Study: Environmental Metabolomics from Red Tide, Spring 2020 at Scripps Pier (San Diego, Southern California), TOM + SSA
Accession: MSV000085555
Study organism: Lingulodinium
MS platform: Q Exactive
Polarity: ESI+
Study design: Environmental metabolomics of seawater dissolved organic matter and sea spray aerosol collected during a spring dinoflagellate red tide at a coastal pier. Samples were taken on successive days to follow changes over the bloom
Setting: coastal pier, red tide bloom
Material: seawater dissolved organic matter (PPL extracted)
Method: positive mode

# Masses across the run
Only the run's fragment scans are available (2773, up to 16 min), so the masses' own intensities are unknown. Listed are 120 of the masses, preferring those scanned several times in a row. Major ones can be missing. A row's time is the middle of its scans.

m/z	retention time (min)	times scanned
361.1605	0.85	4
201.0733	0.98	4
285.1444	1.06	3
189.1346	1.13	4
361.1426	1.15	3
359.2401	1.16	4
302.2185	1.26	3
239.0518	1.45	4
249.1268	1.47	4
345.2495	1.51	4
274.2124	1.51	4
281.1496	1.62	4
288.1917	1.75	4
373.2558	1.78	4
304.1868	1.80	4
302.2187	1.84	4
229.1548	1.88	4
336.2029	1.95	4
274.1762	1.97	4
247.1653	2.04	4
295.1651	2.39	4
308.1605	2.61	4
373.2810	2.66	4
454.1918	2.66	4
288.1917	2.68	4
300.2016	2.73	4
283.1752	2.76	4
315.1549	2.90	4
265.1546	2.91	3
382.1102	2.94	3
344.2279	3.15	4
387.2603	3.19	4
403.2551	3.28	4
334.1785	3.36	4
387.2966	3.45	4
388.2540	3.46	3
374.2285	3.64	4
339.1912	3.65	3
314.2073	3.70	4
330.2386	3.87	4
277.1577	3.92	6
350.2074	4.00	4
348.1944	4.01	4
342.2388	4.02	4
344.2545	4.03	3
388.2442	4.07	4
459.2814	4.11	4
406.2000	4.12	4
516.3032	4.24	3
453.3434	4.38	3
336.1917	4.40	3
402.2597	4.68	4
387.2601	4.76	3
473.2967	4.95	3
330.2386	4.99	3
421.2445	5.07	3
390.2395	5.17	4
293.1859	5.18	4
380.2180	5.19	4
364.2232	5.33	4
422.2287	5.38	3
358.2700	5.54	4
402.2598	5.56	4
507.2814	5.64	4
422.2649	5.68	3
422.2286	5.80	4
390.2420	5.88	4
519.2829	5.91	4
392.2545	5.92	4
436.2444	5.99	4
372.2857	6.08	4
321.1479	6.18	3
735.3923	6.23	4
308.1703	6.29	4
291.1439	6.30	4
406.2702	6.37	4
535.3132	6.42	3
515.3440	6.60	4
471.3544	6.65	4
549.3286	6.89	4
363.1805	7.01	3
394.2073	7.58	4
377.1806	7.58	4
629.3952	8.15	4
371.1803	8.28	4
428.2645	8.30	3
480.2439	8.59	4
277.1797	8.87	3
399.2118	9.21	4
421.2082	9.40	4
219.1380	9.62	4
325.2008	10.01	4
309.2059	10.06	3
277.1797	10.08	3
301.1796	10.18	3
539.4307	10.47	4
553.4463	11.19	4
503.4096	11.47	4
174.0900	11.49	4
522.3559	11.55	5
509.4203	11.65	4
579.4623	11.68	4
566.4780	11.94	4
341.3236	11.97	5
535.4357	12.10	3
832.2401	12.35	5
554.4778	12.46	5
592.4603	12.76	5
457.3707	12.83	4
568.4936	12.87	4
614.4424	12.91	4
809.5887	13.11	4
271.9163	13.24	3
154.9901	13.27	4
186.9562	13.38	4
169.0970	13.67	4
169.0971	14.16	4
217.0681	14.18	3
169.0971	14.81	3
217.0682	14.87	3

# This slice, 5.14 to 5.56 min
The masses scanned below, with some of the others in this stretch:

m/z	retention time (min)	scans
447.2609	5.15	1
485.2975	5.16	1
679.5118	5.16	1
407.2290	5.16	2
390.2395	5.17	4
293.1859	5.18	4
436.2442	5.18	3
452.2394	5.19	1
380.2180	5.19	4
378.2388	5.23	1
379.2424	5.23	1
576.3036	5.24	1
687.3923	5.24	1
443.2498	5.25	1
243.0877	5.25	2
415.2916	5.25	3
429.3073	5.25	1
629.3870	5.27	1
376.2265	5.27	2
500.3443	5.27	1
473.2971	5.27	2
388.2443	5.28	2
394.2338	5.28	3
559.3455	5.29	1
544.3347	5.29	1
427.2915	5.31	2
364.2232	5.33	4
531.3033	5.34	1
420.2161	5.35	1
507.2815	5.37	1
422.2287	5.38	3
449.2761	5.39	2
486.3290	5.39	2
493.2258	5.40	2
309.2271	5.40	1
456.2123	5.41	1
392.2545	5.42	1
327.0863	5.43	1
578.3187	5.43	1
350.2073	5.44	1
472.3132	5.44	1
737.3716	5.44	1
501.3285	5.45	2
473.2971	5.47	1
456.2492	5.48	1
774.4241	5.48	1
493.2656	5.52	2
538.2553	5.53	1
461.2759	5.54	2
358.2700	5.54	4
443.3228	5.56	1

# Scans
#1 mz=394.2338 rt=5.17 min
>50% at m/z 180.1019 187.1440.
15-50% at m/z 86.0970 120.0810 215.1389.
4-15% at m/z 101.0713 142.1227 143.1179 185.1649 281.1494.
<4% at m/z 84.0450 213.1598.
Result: Likely formula C20H31N3O5 ([M+H]+, ion C20H32N3O5+). Class: Polypeptides.
Candidates for C20H31N3O5 [M+H]+, with the chance of each:
  12% COC(=O)C(Cc1ccccc1)NC(=O)C(CC(C)C)NC(=O)C(N)C(C)O (in silico)
  5% CCC(C)C(NC(=O)C(N)C(C)O)C(=O)NC(Cc1ccccc1)C(=O)OC (in silico)
  83% something else
Peak assignments:
  86.0970: C5H12N+
  101.0713: C4H9N2O+
  142.1227: C8H16NO+
  143.1179: C7H15N2O+
  180.1019: C10H14NO2+
  185.1649: C10H21N2O+
  187.1440: C9H19N2O2+
  215.1389: C10H19N2O3+ (loss of C10H13NO2)
  281.1494: C14H21N2O4+ (loss of C6H11NO)

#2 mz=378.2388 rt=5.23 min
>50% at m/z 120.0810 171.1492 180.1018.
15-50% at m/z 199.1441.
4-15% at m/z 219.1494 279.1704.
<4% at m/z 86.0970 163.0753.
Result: Likely formula C20H31N3O4 ([M+H]+, ion C20H32N3O4+).
Candidates for C20H31N3O4 [M+H]+, with the chance of each:
  21% COC(=O)C(Cc1ccccc1)NC(=O)C(NC(=O)C(N)C(C)C)C(C)C (in silico)
  79% something else
Peak assignments:
  171.1492: C9H19N2O+
  180.1018: C10H14NO2+ (loss of C10H18N2O2)
  199.1441: C10H19N2O2+ (loss of C10H13NO2)
  219.1494: C13H19N2O+ (loss of C7H13NO3)
  279.1704: C15H23N2O3+ (loss of C5H9NO)

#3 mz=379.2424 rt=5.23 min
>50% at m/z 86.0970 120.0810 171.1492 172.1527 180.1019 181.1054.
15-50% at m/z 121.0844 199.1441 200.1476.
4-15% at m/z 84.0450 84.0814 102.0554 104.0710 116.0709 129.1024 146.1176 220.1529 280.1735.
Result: Likely formula C20H31N3O4 ([M+H]+, ion C20H32N3O4+). Class: Polypeptides. What was isolated is the M+1 isotope of that ion.

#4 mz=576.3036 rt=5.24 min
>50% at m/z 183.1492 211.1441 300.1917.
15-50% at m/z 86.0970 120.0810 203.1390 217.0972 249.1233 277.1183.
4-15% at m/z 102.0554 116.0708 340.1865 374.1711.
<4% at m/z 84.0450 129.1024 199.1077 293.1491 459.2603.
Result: Likely formula C28H41N5O8 ([M+H]+, ion C28H42N5O8+). Class: Polypeptides.
Peak assignments:
  86.0970: C5H12N+
  102.0554: C4H8NO2+
  116.0708: C5H10NO2+
  183.1492: C10H19N2O+
  203.1390: C9H19N2O3+
  211.1441: C11H19N2O2+
  217.0972: C12H13N2O2+
  249.1233: C13H17N2O3+
  277.1183: C14H17N2O4+
  300.1917: C14H26N3O4+
  340.1865: C16H26N3O5+
  374.1711: C19H24N3O5+

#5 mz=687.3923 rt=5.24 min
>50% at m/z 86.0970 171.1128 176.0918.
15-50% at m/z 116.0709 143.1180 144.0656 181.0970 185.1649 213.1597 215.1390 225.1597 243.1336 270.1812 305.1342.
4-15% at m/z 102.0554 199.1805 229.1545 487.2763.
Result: Low-mass fragments fit 171.1128 C8H15N2O2+, 144.0656 C6H10NO3+, 143.1180 C7H15N2O+, 116.0709 C5H10NO2+, 102.0554 C4H8NO2+, 86.0970 C5H12N+. Ranked ion formulas (unconfirmed): C31H55N6O11+ 0.21.

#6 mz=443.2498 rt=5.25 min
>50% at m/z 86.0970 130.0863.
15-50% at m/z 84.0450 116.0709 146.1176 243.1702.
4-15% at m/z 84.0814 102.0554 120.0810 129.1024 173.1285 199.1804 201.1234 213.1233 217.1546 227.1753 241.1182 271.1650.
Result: Low-mass fragments fit 173.1285 C8H17N2O2+, 146.1176 C7H16NO2+, 130.0863 C6H12NO2+, 129.1024 C6H13N2O+, 116.0709 C5H10NO2+, 86.0970 C5H12N+, 84.0814 C5H10N+, 84.0450 C4H6NO+. Ranked ion formulas (unconfirmed): C20H35N4O7+ 0.31.

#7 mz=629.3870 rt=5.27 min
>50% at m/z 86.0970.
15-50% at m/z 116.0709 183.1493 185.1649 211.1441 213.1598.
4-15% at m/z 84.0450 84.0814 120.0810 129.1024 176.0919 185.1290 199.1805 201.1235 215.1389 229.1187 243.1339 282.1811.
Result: Likely formula C29H52N6O9 ([M+H]+, ion C29H53N6O9+). Class: Carboxylic acids and derivatives.
Peak assignments:
  84.0450: C4H6NO+
  84.0814: C5H10N+
  86.0970: C5H12N+
  116.0709: C5H10NO2+
  129.1024: C6H13N2O+
  176.0919: C7H14NO4+
  183.1493: C10H19N2O+
  185.1290: C9H17N2O2+
  185.1649: C10H21N2O+
  199.1805: C11H23N2O+
  201.1235: C9H17N2O3+
  211.1441: C11H19N2O2+
  213.1598: C11H21N2O2+
  215.1389: C10H19N2O3+
  229.1187: C10H17N2O4+
  243.1339: C11H19N2O4+
  282.1811: C14H24N3O3+

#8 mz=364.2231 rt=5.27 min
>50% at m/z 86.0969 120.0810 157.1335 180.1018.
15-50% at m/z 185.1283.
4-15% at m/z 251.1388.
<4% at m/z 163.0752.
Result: Likely formula C19H29N3O4 ([M+H]+, ion C19H30N3O4+).
Candidates for C19H29N3O4 [M+H]+, with the chance of each:
  14% COC(=O)C(Cc1ccccc1)NC(=O)C(C)NC(=O)C(N)CC(C)C (in silico)
  4% COC(=O)C(Cc1ccccc1)NC(=O)C(CC(C)C)NC(=O)C(C)N (in silico)
  82% something else
Peak assignments:
  86.0969: C5H12N+
  157.1335: C8H17N2O+
  180.1018: C10H14NO2+ (loss of C9H16N2O2)
  185.1283: C9H17N2O2+ (loss of C10H13NO2)
  251.1388: C13H19N2O3+ (loss of C6H11NO)

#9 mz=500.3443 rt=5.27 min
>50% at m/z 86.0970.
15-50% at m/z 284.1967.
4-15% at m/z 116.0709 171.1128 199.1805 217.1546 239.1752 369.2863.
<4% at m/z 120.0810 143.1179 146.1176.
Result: Likely formula C24H45N5O6 ([M+H]+, ion C24H46N5O6+).
Peak assignments:
  86.0970: C5H12N+
  116.0709: C5H10NO2+
  171.1128: C8H15N2O2+
  199.1805: C11H23N2O+
  217.1546: C10H21N2O3+
  239.1752: C13H23N2O2+
  284.1967: C14H26N3O3+
  369.2863: C19H37N4O3+ (loss of C5H9NO3)

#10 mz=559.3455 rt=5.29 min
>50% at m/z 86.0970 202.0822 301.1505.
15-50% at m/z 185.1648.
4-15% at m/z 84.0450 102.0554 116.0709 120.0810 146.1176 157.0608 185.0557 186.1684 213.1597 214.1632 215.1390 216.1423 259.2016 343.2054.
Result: Likely formula C25H46N6O8 ([M+H]+, ion C25H47N6O8+). Class: Carboxylic acids and derivatives.
Peak assignments:
  84.0450: C4H6NO+
  86.0970: C5H12N+
  102.0554: C4H8NO2+
  116.0709: C5H10NO2+
  146.1176: C7H16NO2+
  157.0608: C6H9N2O3+
  185.0557: C7H9N2O4+
  185.1648: C10H21N2O+
  202.0822: C7H12N3O4+
  213.1597: C11H21N2O2+
  215.1390: C10H19N2O3+
  259.2016: C13H27N2O3+
  301.1505: C12H21N4O5+

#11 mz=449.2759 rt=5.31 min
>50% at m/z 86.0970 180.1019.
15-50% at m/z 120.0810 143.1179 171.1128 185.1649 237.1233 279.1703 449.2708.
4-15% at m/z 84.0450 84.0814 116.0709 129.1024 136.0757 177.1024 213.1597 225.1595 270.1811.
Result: Likely formula C23H36N4O5 ([M+H]+, ion C23H37N4O5+). Class: Polypeptides.
Peak assignments:
  84.0450: C4H6NO+
  84.0814: C5H10N+
  86.0970: C5H12N+
  116.0709: C5H10NO2+
  129.1024: C6H13N2O+
  136.0757: C8H10NO+
  143.1179: C7H15N2O+
  171.1128: C8H15N2O2+
  177.1024: C10H13N2O+
  180.1019: C10H14NO2+
  185.1649: C10H21N2O+
  213.1597: C11H21N2O2+
  225.1595: C12H21N2O2+
  237.1233: C12H17N2O3+
  270.1811: C13H24N3O3+ (loss of C10H13NO2)
  279.1703: C15H23N2O3+ (loss of C8H14N2O2)

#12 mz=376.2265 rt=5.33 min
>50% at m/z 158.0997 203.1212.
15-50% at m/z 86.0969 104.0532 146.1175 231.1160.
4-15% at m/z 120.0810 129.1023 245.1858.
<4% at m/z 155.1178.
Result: Likely formula C17H33N3O4S ([M+H]+, ion C17H34N3O4S+). Class: Carboxylic acids and derivatives.
Peak assignments:
  86.0969: C5H12N+
  104.0532: C4H10NS+
  129.1023: C6H13N2O+
  146.1175: C7H16NO2+
  158.0997: C8H16NS+
  203.1212: C9H19N2OS+ (loss of C8H15NO3)
  231.1160: C10H19N2O2S+ (loss of C7H15NO2)
  245.1858: C12H25N2O3+ (loss of C5H9NOS)

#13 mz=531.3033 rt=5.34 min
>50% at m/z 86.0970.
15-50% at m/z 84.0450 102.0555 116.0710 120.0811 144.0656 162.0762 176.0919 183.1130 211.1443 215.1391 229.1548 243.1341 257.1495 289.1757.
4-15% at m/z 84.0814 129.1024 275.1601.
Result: Tentative composition C24H43N4O9+.
Peak assignments:
  84.0450: C4H6NO+
  84.0814: C5H10N+
  86.0970: C5H12N+
  102.0555: C4H8NO2+
  116.0710: C5H10NO2+
  129.1024: C6H13N2O+
  144.0656: C6H10NO3+
  162.0762: C6H12NO4+
  176.0919: C7H14NO4+
  183.1130: C9H15N2O2+
  211.1443: C11H19N2O2+
  215.1391: C10H19N2O3+
  229.1548: C11H21N2O3+
  243.1341: C11H19N2O4+
  257.1495: C12H21N2O4+
  275.1601: C12H23N2O5+
  289.1757: C13H25N2O5+

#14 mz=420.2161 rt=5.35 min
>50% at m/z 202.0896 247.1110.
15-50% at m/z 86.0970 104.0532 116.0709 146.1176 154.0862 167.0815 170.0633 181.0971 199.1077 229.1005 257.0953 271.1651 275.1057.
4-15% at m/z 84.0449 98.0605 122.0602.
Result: Likely formula C18H33N3O6S ([M+H]+, ion C18H34N3O6S+).
Peak assignments:
  84.0449: C4H6NO+
  86.0970: C5H12N+
  98.0605: C5H8NO+
  104.0532: C4H10NS+
  116.0709: C5H10NO2+
  122.0602: C7H8NO+
  146.1176: C7H16NO2+
  154.0862: C8H12NO2+
  167.0815: C8H11N2O2+
  170.0633: C8H12NOS+
  181.0971: C9H13N2O2+
  199.1077: C9H15N2O3+
  202.0896: C9H16NO2S+
  229.1005: C10H17N2O2S+ (loss of C8H17NO4)
  247.1110: C10H19N2O3S+ (loss of C8H15NO3)
  257.0953: C11H17N2O3S+ (loss of C7H17NO3)
  271.1651: C13H23N2O4+ (loss of C5H11NO2S)
  275.1057: C11H19N2O4S+ (loss of C7H15NO2)

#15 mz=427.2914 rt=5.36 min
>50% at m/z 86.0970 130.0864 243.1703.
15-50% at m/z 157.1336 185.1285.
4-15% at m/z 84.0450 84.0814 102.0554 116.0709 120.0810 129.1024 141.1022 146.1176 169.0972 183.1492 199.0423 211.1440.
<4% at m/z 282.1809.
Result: Tentative composition C21H39N4O5+. This ion alone may not settle the call.
Peak assignments:
  84.0450: C4H6NO+
  84.0814: C5H10N+
  86.0970: C5H12N+
  102.0554: C4H8NO2+
  116.0709: C5H10NO2+
  129.1024: C6H13N2O+
  130.0864: C6H12NO2+
  141.1022: C7H13N2O+
  146.1176: C7H16NO2+
  157.1336: C8H17N2O+
  169.0972: C8H13N2O2+
  183.1492: C10H19N2O+
  185.1285: C9H17N2O2+
  211.1440: C11H19N2O2+
  243.1703: C12H23N2O3+ (loss of C9H16N2O2)

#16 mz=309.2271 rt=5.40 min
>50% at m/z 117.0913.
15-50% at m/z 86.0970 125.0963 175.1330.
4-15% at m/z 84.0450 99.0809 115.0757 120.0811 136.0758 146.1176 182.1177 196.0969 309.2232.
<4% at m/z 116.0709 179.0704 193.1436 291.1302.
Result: Low-mass fragments fit 146.1176 C7H16NO2+, 136.0758 C8H10NO+, 117.0913 C6H13O2+, 86.0970 C5H12N+.

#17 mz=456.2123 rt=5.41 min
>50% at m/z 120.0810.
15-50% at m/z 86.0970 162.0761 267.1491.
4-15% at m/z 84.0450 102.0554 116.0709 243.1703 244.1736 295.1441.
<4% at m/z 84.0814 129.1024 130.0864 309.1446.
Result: Likely formula C24H29N3O6 ([M+H]+, ion C24H30N3O6+).
Peak assignments:
  84.0450: C4H6NO+
  86.0970: C5H12N+
  102.0554: C4H8NO2+
  116.0709: C5H10NO2+
  162.0761: C6H12NO4+
  243.1703: C12H23N2O3+
  267.1491: C17H19N2O+ (loss of C7H11NO5)
  295.1441: C18H19N2O2+ (loss of C6H11NO4)

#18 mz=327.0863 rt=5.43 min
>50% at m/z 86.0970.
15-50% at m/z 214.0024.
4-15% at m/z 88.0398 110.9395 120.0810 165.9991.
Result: Low-mass fragments fit 88.0398 C3H6NO2+, 86.0970 C5H12N+. Ranked ion formulas (unconfirmed): C10H19N2O8S+ 0.08.

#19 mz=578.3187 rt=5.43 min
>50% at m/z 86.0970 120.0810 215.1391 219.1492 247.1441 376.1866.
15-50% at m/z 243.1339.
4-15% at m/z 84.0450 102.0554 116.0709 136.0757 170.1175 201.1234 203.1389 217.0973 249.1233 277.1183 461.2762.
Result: Likely formula C28H43N5O8 ([M+H]+, ion C28H44N5O8+).
Peak assignments:
  84.0450: C4H6NO+
  86.0970: C5H12N+
  102.0554: C4H8NO2+
  116.0709: C5H10NO2+
  136.0757: C8H10NO+
  170.1175: C9H16NO2+
  201.1234: C9H17N2O3+
  203.1389: C9H19N2O3+
  215.1391: C10H19N2O3+
  217.0973: C12H13N2O2+
  219.1492: C13H19N2O+
  243.1339: C11H19N2O4+
  247.1441: C14H19N2O2+
  249.1233: C13H17N2O3+
  277.1183: C14H17N2O4+
  376.1866: C19H26N3O5+
  461.2762: C24H37N4O5+ (loss of C4H7NO3)

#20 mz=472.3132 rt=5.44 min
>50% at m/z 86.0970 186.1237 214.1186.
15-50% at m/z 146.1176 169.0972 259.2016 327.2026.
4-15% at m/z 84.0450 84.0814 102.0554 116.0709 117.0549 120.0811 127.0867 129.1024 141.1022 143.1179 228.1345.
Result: Likely formula C22H41N5O6 ([M+H]+, ion C22H42N5O6+). This scan alone may not settle the call.
Peak assignments:
  84.0450: C4H6NO+
  84.0814: C5H10N+
  86.0970: C5H12N+
  102.0554: C4H8NO2+
  116.0709: C5H10NO2+
  117.0549: C5H9O3+
  127.0867: C6H11N2O+
  129.1024: C6H13N2O+
  141.1022: C7H13N2O+
  143.1179: C7H15N2O+
  146.1176: C7H16NO2+
  169.0972: C8H13N2O2+
  186.1237: C8H16N3O2+
  214.1186: C9H16N3O3+
  228.1345: C10H18N3O3+
  259.2016: C13H27N2O3+
  327.2026: C15H27N4O4+ (loss of C7H15NO2)

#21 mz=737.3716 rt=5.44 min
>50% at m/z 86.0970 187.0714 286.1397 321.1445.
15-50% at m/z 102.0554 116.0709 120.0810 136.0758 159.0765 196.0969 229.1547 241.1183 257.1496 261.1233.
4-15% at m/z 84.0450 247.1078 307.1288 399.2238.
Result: Low-mass fragments fit 159.0765 C6H11N2O3+, 136.0758 C8H10NO+, 116.0709 C5H10NO2+, 102.0554 C4H8NO2+, 86.0970 C5H12N+, 84.0450 C4H6NO+. Ranked ion formulas (unconfirmed): C34H53N6O12+ 0.08.

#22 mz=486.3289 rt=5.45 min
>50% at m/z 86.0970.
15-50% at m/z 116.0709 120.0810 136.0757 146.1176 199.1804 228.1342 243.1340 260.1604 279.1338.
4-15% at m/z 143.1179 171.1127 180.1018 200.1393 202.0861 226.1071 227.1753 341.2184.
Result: Likely formula C23H43N5O6 ([M+H]+, ion C23H44N5O6+). This scan alone may not settle the call.
Peak assignments:
  86.0970: C5H12N+
  116.0709: C5H10NO2+
  136.0757: C8H10NO+
  143.1179: C7H15N2O+
  146.1176: C7H16NO2+
  171.1127: C8H15N2O2+
  180.1018: C10H14NO2+
  199.1804: C11H23N2O+
  200.1393: C9H18N3O2+
  202.0861: C12H12NO2+
  226.1071: C11H16NO4+
  227.1753: C12H23N2O2+
  228.1342: C10H18N3O3+
  243.1340: C11H19N2O4+
  260.1604: C11H22N3O4+
  341.2184: C16H29N4O4+ (loss of C7H15NO2)

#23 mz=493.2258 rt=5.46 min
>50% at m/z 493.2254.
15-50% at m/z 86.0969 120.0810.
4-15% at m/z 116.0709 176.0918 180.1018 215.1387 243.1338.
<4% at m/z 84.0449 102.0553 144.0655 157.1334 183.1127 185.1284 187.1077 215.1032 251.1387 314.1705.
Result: Low-mass fragments fit 157.1334 C8H17N2O+, 144.0655 C6H10NO3+, 116.0709 C5H10NO2+, 102.0553 C4H8NO2+, 86.0969 C5H12N+, 84.0449 C4H6NO+.

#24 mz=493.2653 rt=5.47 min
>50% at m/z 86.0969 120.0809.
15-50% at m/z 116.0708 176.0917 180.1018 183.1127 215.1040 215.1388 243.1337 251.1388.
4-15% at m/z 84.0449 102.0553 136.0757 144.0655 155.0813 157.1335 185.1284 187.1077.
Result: Tentative composition C24H37N4O7+.
Peak assignments:
  84.0449: C4H6NO+
  86.0969: C5H12N+
  102.0553: C4H8NO2+
  116.0708: C5H10NO2+
  136.0757: C8H10NO+
  144.0655: C6H10NO3+
  155.0813: C7H11N2O2+
  157.1335: C8H17N2O+
  176.0917: C7H14NO4+
  180.1018: C10H14NO2+
  183.1127: C9H15N2O2+
  185.1284: C9H17N2O2+
  187.1077: C8H15N2O3+
  215.1388: C10H19N2O3+
  243.1337: C11H19N2O4+
  251.1388: C13H19N2O3+

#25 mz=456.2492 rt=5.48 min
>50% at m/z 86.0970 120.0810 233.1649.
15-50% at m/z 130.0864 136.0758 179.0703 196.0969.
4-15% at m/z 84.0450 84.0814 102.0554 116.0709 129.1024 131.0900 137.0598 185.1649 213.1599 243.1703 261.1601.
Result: Likely formula C25H33N3O5 ([M+H]+, ion C25H34N3O5+).
Candidates for C25H33N3O5 [M+H]+, with the chance of each:
  13% COC(=O)C(Cc1ccc(O)cc1)NC(=O)C(Cc1ccccc1)NC(=O)C(N)CC(C)C (in silico)
  4% CCC(C)C(N)C(=O)NC(Cc1ccccc1)C(=O)NC(Cc1ccc(O)cc1)C(=O)OC (in silico)
  83% something else
Peak assignments:
  84.0450: C4H6NO+
  84.0814: C5H10N+
  86.0970: C5H12N+
  102.0554: C4H8NO2+
  116.0709: C5H10NO2+
  129.1024: C6H13N2O+
  130.0864: C6H12NO2+
  136.0758: C8H10NO+
  137.0598: C8H9O2+
  179.0703: C10H11O3+
  185.1649: C10H21N2O+
  196.0969: C10H14NO3+
  213.1599: C11H21N2O2+
  233.1649: C14H21N2O+
  243.1703: C12H23N2O3+
  261.1601: C15H21N2O2+ (loss of C10H13NO3)

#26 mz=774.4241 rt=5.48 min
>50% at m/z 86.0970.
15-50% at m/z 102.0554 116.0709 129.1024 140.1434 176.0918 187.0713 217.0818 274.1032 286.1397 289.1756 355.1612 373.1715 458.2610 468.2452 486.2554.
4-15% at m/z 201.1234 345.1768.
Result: Low-mass fragments fit 140.1434 C9H18N+, 129.1024 C6H13N2O+, 116.0709 C5H10NO2+, 102.0554 C4H8NO2+, 86.0970 C5H12N+.

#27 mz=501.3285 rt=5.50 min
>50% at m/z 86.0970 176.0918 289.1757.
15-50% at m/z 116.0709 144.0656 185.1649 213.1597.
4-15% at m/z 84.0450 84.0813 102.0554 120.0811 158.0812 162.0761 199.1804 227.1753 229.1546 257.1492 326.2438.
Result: Tentative composition C24H45N4O7+.
Peak assignments:
  84.0450: C4H6NO+
  84.0813: C5H10N+
  86.0970: C5H12N+
  102.0554: C4H8NO2+
  116.0709: C5H10NO2+
  144.0656: C6H10NO3+
  158.0812: C7H12NO3+
  162.0761: C6H12NO4+
  176.0918: C7H14NO4+
  185.1649: C10H21N2O+
  199.1804: C11H23N2O+
  213.1597: C11H21N2O2+
  227.1753: C12H23N2O2+
  229.1546: C11H21N2O3+
  257.1492: C12H21N2O4+
  289.1757: C13H25N2O5+
  326.2438: C17H32N3O3+ (loss of C7H13NO4)

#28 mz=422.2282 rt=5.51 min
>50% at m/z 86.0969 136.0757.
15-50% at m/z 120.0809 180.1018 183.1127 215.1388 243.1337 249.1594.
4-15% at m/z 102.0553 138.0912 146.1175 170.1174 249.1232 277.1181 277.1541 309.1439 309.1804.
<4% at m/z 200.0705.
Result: Likely formula C21H31N3O6 ([M+H]+, ion C21H32N3O6+). Class: Polypeptides.
Peak assignments:
  86.0969: C5H12N+
  102.0553: C4H8NO2+
  136.0757: C8H10NO+
  138.0912: C8H12NO+
  146.1175: C7H16NO2+
  170.1174: C9H16NO2+
  180.1018: C10H14NO2+
  183.1127: C9H15N2O2+
  215.1388: C10H19N2O3+
  243.1337: C11H19N2O4+ (loss of C10H13NO2)
  249.1232: C13H17N2O3+ (loss of C8H15NO3)
  249.1594: C14H21N2O2+ (loss of C7H11NO4)
  277.1181: C14H17N2O4+ (loss of C7H15NO2)
  277.1541: C15H21N2O3+ (loss of C6H11NO3)
  309.1804: C16H25N2O4+ (loss of C5H7NO2)

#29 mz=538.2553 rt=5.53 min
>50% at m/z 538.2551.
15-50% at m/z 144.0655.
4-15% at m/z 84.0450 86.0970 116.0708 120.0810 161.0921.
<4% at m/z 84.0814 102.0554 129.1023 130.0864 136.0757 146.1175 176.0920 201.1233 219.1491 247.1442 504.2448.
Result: Low-mass fragments fit 161.0921 C6H13N2O3+, 146.1175 C7H16NO2+, 144.0655 C6H10NO3+, 136.0757 C8H10NO+, 130.0864 C6H12NO2+, 129.1023 C6H13N2O+, 116.0708 C5H10NO2+, 102.0554 C4H8NO2+, 86.0970 C5H12N+, 84.0814 C5H10N+, 84.0450 C4H6NO+.

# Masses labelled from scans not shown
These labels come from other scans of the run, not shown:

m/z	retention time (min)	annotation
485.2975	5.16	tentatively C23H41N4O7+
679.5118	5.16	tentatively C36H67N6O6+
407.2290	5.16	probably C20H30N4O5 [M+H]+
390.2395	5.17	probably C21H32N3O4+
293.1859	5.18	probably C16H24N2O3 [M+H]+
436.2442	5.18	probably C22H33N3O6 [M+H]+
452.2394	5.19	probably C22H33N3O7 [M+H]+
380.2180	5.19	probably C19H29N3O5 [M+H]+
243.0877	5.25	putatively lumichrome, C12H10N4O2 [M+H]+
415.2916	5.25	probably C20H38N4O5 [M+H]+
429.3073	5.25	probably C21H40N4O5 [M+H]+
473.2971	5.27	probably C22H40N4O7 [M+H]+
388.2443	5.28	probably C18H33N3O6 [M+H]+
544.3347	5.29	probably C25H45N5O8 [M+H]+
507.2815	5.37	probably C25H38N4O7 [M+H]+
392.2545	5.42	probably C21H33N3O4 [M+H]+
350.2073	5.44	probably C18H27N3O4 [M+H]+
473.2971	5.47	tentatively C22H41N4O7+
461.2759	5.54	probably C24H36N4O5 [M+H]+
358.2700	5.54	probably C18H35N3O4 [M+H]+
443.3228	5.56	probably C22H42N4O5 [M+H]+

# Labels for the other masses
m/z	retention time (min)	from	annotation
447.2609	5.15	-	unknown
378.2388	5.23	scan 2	probably C20H31N3O4 [M+H]+
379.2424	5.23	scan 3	perhaps an isotope peak of C20H32N3O4+
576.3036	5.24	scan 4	probably C28H41N5O8 [M+H]+
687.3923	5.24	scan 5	unknown
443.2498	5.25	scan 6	unknown
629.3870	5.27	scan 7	probably C29H52N6O9 [M+H]+
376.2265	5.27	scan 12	probably C17H33N3O4S [M+H]+
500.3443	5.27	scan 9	probably C24H45N5O6 [M+H]+
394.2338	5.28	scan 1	probably C20H31N3O5 [M+H]+
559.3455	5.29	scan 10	probably C25H46N6O8 [M+H]+
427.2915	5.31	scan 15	tentatively C21H39N4O5+
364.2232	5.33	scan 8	probably C19H29N3O4 [M+H]+
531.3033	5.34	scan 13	tentatively C24H43N4O9+
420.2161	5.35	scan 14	probably C18H33N3O6S [M+H]+
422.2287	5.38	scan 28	probably C21H31N3O6 [M+H]+
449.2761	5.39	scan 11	probably C23H36N4O5 [M+H]+
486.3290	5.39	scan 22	probably C23H43N5O6 [M+H]+
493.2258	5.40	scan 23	unknown
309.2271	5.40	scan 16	unknown
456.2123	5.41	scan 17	probably C24H29N3O6 [M+H]+
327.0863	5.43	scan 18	unknown
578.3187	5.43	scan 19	probably C28H43N5O8 [M+H]+
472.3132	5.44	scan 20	probably C22H41N5O6 [M+H]+
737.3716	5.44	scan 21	unknown
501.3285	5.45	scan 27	tentatively C24H45N4O7+
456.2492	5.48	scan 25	probably C25H33N3O5 [M+H]+
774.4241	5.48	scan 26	unknown
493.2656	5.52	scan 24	tentatively C24H37N4O7+
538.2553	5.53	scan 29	unknown